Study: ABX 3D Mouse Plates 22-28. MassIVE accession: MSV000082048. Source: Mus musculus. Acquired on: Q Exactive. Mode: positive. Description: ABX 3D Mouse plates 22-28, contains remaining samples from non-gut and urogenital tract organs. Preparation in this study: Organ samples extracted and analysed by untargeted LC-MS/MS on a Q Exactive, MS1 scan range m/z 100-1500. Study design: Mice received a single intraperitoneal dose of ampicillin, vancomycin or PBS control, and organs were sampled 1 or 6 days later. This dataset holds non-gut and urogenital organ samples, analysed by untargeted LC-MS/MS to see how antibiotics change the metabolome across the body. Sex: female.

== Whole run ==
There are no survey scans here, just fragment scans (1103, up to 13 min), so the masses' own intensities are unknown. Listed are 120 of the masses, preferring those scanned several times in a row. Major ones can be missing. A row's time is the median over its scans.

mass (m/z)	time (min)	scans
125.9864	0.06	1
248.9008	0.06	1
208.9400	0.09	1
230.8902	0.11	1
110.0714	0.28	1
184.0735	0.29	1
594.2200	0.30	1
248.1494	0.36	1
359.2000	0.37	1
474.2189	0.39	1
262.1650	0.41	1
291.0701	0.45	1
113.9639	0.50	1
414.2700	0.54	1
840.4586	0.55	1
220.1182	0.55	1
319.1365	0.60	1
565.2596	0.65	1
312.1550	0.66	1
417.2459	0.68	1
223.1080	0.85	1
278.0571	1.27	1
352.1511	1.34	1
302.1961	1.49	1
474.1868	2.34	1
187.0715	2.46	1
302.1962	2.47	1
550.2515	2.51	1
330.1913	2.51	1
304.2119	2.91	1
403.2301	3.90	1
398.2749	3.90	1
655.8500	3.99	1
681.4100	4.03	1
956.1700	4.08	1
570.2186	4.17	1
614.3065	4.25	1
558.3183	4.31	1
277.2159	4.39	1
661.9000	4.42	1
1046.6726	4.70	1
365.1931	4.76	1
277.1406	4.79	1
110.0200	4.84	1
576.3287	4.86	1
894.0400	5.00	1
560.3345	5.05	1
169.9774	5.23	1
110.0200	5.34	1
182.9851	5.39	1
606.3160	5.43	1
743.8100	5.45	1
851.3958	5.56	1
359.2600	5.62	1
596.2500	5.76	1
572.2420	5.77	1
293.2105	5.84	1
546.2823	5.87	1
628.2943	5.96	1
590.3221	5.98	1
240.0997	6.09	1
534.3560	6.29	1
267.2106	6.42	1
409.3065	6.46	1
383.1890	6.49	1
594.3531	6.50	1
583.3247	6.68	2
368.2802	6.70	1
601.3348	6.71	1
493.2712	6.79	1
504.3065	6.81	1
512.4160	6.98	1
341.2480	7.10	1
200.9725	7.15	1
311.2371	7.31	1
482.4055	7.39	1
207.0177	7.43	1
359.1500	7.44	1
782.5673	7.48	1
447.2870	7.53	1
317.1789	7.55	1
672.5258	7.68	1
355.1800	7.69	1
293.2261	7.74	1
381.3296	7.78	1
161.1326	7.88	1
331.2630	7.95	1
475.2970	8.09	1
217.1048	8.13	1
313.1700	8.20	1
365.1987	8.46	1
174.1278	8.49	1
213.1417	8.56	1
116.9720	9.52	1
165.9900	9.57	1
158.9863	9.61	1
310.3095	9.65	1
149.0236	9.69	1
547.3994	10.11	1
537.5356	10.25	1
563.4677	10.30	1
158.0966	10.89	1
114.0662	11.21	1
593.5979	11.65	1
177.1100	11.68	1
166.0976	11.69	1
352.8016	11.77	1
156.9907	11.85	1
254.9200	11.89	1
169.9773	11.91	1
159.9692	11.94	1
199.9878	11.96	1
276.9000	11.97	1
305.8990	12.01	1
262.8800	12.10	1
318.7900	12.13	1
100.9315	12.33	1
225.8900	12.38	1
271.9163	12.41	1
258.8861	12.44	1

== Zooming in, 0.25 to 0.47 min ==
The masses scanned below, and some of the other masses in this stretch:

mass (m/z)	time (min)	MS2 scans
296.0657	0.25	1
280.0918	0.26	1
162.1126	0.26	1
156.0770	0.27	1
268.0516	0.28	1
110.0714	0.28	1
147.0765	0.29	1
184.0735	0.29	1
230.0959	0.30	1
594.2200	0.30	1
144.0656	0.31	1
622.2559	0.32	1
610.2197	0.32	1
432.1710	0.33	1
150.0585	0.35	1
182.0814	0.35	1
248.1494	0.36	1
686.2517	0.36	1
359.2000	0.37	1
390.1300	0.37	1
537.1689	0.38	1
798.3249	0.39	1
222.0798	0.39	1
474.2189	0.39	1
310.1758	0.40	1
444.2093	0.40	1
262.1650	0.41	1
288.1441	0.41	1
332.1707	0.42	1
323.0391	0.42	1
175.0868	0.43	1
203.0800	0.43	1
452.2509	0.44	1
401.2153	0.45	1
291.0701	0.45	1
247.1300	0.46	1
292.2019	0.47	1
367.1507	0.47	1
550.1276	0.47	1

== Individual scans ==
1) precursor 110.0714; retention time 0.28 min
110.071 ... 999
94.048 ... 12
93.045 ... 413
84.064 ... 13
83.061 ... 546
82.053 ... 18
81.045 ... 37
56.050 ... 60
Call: The ion is C5H8N3+. May be an in-source fragment.
Peaks: 56.050: C3H6N+ loss of C2H2N2; 81.045: C4H5N2+ loss of CH3N; 83.061: C4H7N2+ loss of HCN; 93.045: C5H5N2+ loss of NH3; 110.071: C5H8N3+ precursor

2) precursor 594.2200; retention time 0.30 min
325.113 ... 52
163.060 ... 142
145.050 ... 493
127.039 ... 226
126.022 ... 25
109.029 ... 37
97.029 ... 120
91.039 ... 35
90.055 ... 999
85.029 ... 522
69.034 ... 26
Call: Fragments with one fitting formula: 145.050 C6H9O4+, 127.039 C6H7O3+, 97.029 C5H5O2+, 90.055 C3H8NO2+, 85.029 C4H5O2+. Ranked ion formulas (unconfirmed): C28H36NO13+, score 0.23. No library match.

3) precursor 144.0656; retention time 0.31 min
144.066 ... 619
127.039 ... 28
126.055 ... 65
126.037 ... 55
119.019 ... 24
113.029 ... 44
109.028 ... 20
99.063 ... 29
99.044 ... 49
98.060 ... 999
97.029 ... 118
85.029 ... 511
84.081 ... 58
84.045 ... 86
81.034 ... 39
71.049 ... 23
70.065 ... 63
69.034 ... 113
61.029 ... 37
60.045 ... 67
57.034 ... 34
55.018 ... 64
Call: The ion is C6H10NO3+.
Peaks: 55.018: C3H3O+ loss of C3H7NO2; 60.045: C2H6NO+ loss of C4H4O2; 69.034: C4H5O+ loss of C2H5NO2; 70.065: C4H8N+ loss of C2H2O3; 84.045: C4H6NO+ loss of C2H4O2; 85.029: C4H5O2+ loss of C2H5NO; 97.029: C5H5O2+ loss of CH5NO; 98.060: C5H8NO+ loss of CH2O2; 99.044: C5H7O2+ loss of CH3NO; 126.055: C6H8NO2+ loss of H2O; 144.066: C6H10NO3+ precursor

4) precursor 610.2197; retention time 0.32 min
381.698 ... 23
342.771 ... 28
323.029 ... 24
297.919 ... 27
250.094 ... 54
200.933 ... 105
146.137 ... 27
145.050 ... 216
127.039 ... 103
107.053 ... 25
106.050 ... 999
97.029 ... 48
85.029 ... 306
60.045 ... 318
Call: Fragments with one fitting formula: 145.050 C6H9O4+, 127.039 C6H7O3+, 106.050 C3H8NO3+, 85.029 C4H5O2+, 60.045 C2H6NO+. Formula: undetermined. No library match.

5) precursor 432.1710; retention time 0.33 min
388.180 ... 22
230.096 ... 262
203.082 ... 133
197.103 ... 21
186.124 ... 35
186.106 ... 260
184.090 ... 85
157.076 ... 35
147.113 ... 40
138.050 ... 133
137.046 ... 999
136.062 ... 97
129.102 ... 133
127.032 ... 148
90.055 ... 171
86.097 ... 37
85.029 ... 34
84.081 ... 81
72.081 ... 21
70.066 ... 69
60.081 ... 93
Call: Fragments with one fitting formula: 137.046 C5H5N4O+, 136.062 C5H6N5+, 129.102 C6H13N2O+, 90.055 C3H8NO2+, 84.081 C5H10N+, 70.066 C4H8N+, 60.081 C3H10N+. Ranked ion formulas (unconfirmed): C20H26N5O4S+, score 0.08. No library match.

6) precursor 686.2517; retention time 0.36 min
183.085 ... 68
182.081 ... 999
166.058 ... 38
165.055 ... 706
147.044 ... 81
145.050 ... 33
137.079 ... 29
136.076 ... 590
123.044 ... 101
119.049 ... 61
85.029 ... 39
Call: Fragments with one fitting formula: 136.076 C8H10NO+, 123.044 C7H7O2+. Possible markers: 136.076 (tyrosine immonium). Formula: undetermined. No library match.

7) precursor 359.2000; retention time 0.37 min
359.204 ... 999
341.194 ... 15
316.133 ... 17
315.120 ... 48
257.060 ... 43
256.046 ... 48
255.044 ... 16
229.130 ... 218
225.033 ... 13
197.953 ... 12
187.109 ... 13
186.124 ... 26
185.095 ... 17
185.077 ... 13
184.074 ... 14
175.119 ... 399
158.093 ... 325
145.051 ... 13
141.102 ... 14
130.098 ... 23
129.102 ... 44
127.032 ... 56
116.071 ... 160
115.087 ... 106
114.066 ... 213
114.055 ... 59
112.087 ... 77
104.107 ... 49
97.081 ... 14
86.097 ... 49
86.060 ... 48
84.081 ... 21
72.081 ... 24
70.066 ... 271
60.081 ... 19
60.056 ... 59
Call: Fragments with one fitting formula: 158.093 C6H12N3O2+, 130.098 C5H12N3O+, 129.102 C6H13N2O+, 116.071 C5H10NO2+, 115.087 C5H11N2O+, 114.066 C4H8N3O+, 114.055 C5H8NO2+, 112.087 C5H10N3+, 104.107 C5H14NO+, 86.097 C5H12N+, 86.060 C4H8NO+, 84.081 C5H10N+, 72.081 C4H10N+, 70.066 C4H8N+. Possible markers: 70.066 (proline immonium). Formula: undetermined. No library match.

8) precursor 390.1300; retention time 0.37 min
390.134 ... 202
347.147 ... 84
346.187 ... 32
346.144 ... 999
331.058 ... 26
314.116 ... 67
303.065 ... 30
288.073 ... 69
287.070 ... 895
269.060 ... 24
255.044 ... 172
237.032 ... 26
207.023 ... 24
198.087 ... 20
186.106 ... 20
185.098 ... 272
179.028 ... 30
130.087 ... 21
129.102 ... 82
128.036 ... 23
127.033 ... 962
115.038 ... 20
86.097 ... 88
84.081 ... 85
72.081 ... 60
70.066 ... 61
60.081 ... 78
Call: Fragments with one fitting formula: 129.102 C6H13N2O+, 86.097 C5H12N+, 84.081 C5H10N+, 72.081 C4H10N+, 70.066 C4H8N+, 60.081 C3H10N+. Formula: undetermined. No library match.

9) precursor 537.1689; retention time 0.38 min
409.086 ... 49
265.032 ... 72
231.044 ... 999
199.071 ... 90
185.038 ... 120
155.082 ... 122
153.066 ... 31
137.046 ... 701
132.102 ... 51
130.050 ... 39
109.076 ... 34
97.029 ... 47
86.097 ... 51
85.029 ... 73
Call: Tentatively Inosine, O=c1nc[nH]c2c1ncn2C1OC(CO)C(O)C1O (C10H12N4O5, [2M+H]+). Another ion of the same compound would help confirm this.
Peaks: 85.029: C4H5O2+; 86.097: C5H12N+; 97.029: C5H5O2+; 132.102: C6H14NO2+; 137.046: C5H5N4O+; 155.082: C7H11N2O2+; 199.071: C8H11N2O4+; 409.086: C13H13N8O8+ loss of C7H12O2

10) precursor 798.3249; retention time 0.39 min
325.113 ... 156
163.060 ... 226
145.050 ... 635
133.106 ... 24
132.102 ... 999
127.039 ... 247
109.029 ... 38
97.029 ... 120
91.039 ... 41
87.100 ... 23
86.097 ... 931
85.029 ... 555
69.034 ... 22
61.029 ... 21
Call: Ion formula probably C30H56NO23+.
Peaks: 85.029: C4H5O2+; 86.097: C5H12N+; 91.039: C3H7O3+; 97.029: C5H5O2+; 127.039: C6H7O3+; 132.102: C6H14NO2+; 145.050: C6H9O4+; 163.060: C6H11O5+; 325.113: C12H21O10+

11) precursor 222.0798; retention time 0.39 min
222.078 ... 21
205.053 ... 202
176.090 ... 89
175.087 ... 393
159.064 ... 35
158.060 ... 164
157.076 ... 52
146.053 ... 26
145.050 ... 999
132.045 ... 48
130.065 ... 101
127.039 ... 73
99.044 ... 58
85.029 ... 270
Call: The ion is C8H16NO4S+. This scan alone may not settle the call.
Peaks: 85.029: C4H5O2+ loss of C4H11NO2S; 99.044: C5H7O2+ loss of C3H9NO2S; 127.039: C6H7O3+; 145.050: C6H9O4+ loss of C2H7NS; 205.053: C8H13O4S+ loss of NH3; 222.078: C8H16NO4S+ precursor

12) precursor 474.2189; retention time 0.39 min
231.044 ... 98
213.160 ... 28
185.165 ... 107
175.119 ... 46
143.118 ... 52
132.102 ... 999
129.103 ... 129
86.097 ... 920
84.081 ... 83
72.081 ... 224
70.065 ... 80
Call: Fragments with one fitting formula: 143.118 C7H15N2O+, 132.102 C6H14NO2+, 129.103 C6H13N2O+, 86.097 C5H12N+, 84.081 C5H10N+, 72.081 C4H10N+, 70.065 C4H8N+. Possible markers: 86.097 (leucine or isoleucine immonium). Ranked ion formulas (unconfirmed): C19H32N5O9+, score 0.13. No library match.

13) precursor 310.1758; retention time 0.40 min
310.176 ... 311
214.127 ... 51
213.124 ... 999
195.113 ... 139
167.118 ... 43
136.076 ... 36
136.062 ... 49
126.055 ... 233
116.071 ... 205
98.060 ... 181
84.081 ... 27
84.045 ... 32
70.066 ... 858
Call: Likely Pro-Pro-Pro, O=C(O)C1CCCN1C(=O)C1CCCN1C(=O)C1CCCN1 or a close isomer (C15H23N3O4, [M+H]+). Likely class: Polypeptides.
Peaks: 70.066: C4H8N+; 98.060: C5H8NO+; 116.071: C5H10NO2+ loss of C10H14N2O2; 126.055: C6H8NO2+ loss of C9H16N2O2; 167.118: C9H15N2O+ loss of C6H9NO3; 195.113: C10H15N2O2+ loss of C5H9NO2; 213.124: C10H17N2O3+ loss of C5H7NO; 310.176: C15H24N3O4+ precursor

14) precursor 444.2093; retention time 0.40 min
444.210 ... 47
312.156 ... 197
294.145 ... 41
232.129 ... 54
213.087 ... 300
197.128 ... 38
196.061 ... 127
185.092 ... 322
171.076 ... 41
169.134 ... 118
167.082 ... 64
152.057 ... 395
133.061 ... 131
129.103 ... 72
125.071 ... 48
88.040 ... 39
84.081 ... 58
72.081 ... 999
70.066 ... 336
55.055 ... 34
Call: Likely formula C18H29N5O8 ([M+H]+, ion C18H30N5O8+). Likely class: Polypeptides.
Peaks: 70.066: C4H8N+; 72.081: C4H10N+; 84.081: C5H10N+; 125.071: C6H9N2O+; 129.103: C6H13N2O+; 133.061: C4H9N2O3+; 152.057: C5H6N5O+; 167.082: C8H11N2O2+; 169.134: C9H17N2O+; 171.076: C7H11N2O3+; 185.092: C8H13N2O3+; 196.061: C9H10NO4+; 213.087: C9H13N2O4+; 232.129: C9H18N3O4+; 294.145: C14H20N3O4+ loss of C4H10N2O4; 312.156: C14H22N3O5+ loss of C4H8N2O3; 444.210: C18H30N5O8+ precursor
Possible structures for C18H29N5O8 [M+H]+ (probability): CC(C)C(NC(=O)C1CCCN1C(=O)C(N)CC(=O)O)C(=O)NC(CC(N)=O)C(=O)O (in silico) (0.18); other (0.82)

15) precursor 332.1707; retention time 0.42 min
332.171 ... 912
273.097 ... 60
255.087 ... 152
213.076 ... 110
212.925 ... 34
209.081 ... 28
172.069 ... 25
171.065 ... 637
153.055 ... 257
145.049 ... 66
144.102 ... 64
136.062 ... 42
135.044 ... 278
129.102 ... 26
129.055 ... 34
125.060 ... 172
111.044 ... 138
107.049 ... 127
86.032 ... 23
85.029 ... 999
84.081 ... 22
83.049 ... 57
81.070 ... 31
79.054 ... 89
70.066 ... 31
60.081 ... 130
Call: Tentatively the lipid CAR 8:2;O3 (C15H25NO7, [M+H]+).
Peaks: 60.081: C3H10N+; 79.054: C6H7+; 83.049: C5H7O+; 85.029: C4H5O2+; 107.049: C7H7O+; 111.044: C6H7O2+; 125.060: C7H9O2+; 135.044: C8H7O2+; 144.102: C7H14NO2+ loss of C8H12O5; 145.049: C6H9O4+ loss of C9H17NO3; 153.055: C8H9O3+ loss of C7H17NO4; 171.065: C8H11O4+ loss of C7H15NO3; 213.076: C10H13O5+ loss of C5H13NO2; 255.087: C12H15O6+; 273.097: C12H17O7+ loss of C3H9N; 332.171: C15H26NO7+ precursor

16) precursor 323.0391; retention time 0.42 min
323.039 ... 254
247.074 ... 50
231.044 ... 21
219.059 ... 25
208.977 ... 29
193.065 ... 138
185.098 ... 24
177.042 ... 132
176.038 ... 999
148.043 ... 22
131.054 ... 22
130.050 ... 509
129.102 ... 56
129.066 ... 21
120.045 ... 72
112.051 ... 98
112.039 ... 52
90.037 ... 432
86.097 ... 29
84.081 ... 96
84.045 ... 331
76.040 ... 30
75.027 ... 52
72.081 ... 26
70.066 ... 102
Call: Fragments with one fitting formula: 130.050 C5H8NO3+, 112.051 C4H6N3O+, 112.039 C5H6NO2+, 84.081 C5H10N+, 84.045 C4H6NO+, 70.066 C4H8N+. Possible markers: 84.045 (glutamate or glutamine fragment). Formula: undetermined. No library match.

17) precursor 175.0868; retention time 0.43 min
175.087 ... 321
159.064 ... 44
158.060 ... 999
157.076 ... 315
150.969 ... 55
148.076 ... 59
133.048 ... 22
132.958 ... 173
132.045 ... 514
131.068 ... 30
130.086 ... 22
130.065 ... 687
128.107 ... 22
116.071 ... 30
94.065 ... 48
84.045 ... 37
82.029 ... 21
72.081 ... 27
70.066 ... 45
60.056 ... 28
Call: The ion is C10H11N2O+.
Peaks: 70.066: C4H8N+ loss of C6H3NO; 94.065: C6H8N+ loss of C4H3NO; 130.065: C9H8N+ loss of CH3NO; 132.045: C8H6NO+ loss of C2H5N; 148.076: C9H10NO+ loss of HCN; 157.076: C10H9N2+ loss of H2O; 158.060: C10H8NO+ loss of NH3; 175.087: C10H11N2O+ precursor

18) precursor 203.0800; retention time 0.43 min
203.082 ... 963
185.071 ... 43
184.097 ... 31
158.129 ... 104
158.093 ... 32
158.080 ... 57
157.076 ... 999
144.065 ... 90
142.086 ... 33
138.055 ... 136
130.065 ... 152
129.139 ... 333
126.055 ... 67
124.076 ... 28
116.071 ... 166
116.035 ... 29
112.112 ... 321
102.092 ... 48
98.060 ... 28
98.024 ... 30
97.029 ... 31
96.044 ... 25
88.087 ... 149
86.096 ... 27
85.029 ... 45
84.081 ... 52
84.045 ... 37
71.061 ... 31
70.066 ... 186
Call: Fragments with one fitting formula: 157.076 C10H9N2+, 144.065 C6H10NO3+, 138.055 C7H8NO2+, 130.065 C9H8N+, 126.055 C6H8NO2+, 88.087 C3H10N3+, 84.081 C5H10N+, 70.066 C4H8N+. Possible markers: 130.065 (indole methylene), 70.066 (proline immonium). Formula: undetermined. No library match.

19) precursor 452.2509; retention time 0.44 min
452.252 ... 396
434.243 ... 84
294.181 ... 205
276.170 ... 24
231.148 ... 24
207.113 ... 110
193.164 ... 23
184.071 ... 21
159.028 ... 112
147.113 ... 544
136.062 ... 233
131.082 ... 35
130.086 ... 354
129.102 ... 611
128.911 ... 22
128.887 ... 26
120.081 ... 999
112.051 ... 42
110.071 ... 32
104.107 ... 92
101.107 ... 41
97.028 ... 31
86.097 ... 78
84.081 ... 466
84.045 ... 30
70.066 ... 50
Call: Likely formula C21H33N5O6 ([M+H]+, ion C21H34N5O6+). Likely class: Polypeptides.
Peaks: 70.066: C4H8N+; 84.081: C5H10N+; 86.097: C5H12N+; 101.107: C5H13N2+; 104.107: C5H14NO+; 112.051: C4H6N3O+; 120.081: C8H10N+; 129.102: C6H13N2O+; 130.086: C6H12NO2+; 136.062: C5H6N5+; 147.113: C6H15N2O2+; 159.028: C4H5N3O4+•; 207.113: C11H15N2O2+; 294.181: C15H24N3O3+ loss of C6H10N2O3; 452.252: C21H34N5O6+ precursor
Possible structures for C21H33N5O6 [M+H]+ (probability): CC(N)C(=O)NC(CO)C(=O)NC(Cc1ccccc1)C(=O)NC(CCCCN)C(=O)O (in silico) (0.22); other (0.78)

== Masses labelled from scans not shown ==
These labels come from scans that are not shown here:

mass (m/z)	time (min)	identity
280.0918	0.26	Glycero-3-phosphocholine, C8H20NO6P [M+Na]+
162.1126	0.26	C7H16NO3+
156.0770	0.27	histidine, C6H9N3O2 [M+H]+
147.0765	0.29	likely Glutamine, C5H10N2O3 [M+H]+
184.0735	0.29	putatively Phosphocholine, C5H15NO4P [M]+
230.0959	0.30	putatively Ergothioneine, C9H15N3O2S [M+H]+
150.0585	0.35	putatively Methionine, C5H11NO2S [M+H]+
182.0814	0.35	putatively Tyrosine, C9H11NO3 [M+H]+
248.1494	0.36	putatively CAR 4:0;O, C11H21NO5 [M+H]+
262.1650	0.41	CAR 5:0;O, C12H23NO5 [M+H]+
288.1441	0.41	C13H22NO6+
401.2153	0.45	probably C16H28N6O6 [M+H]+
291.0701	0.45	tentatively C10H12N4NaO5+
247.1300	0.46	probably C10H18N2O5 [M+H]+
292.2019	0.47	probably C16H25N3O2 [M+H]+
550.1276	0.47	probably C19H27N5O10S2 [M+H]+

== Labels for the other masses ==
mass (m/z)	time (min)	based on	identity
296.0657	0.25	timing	probably [M+K]+ of the molecule that gives 280.0918 (Glycero-3-phosphocholine)
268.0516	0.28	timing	probably [M+K]+ of the molecule that gives 230.0959 (putatively Ergothioneine)
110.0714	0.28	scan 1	C5H8N3+
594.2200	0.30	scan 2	unlabelled
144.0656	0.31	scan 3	C6H10NO3+
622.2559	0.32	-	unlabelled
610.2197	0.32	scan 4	unlabelled
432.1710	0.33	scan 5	unlabelled
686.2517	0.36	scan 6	unlabelled
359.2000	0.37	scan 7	unlabelled
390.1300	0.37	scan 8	unlabelled
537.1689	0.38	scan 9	tentatively Inosine, C10H12N4O5 [2M+H]+
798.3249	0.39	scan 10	tentatively C30H56NO23+
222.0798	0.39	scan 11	probably C8H16NO4S+
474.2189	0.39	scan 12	unlabelled
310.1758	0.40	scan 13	likely Pro-Pro-Pro or an isomer, C15H23N3O4 [M+H]+
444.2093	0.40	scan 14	probably C18H29N5O8 [M+H]+
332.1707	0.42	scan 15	tentatively CAR 8:2;O3, C15H25NO7 [M+H]+
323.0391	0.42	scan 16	unlabelled
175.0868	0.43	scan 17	C10H11N2O+
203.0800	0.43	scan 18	unlabelled
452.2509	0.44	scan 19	probably C21H33N5O6 [M+H]+
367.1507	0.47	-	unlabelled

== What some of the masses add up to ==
- At 0.26 min, 2 masses probably come from one molecule, Glycero-3-phosphocholine (C8H20NO6P): 280.0918 [M+Na]+ and 296.0657 [M+K]+.
- At 0.30 min, 2 masses probably come from one molecule, putatively Ergothioneine (C9H15N3O2S): 230.0959 [M+H]+ and 268.0516 [M+K]+.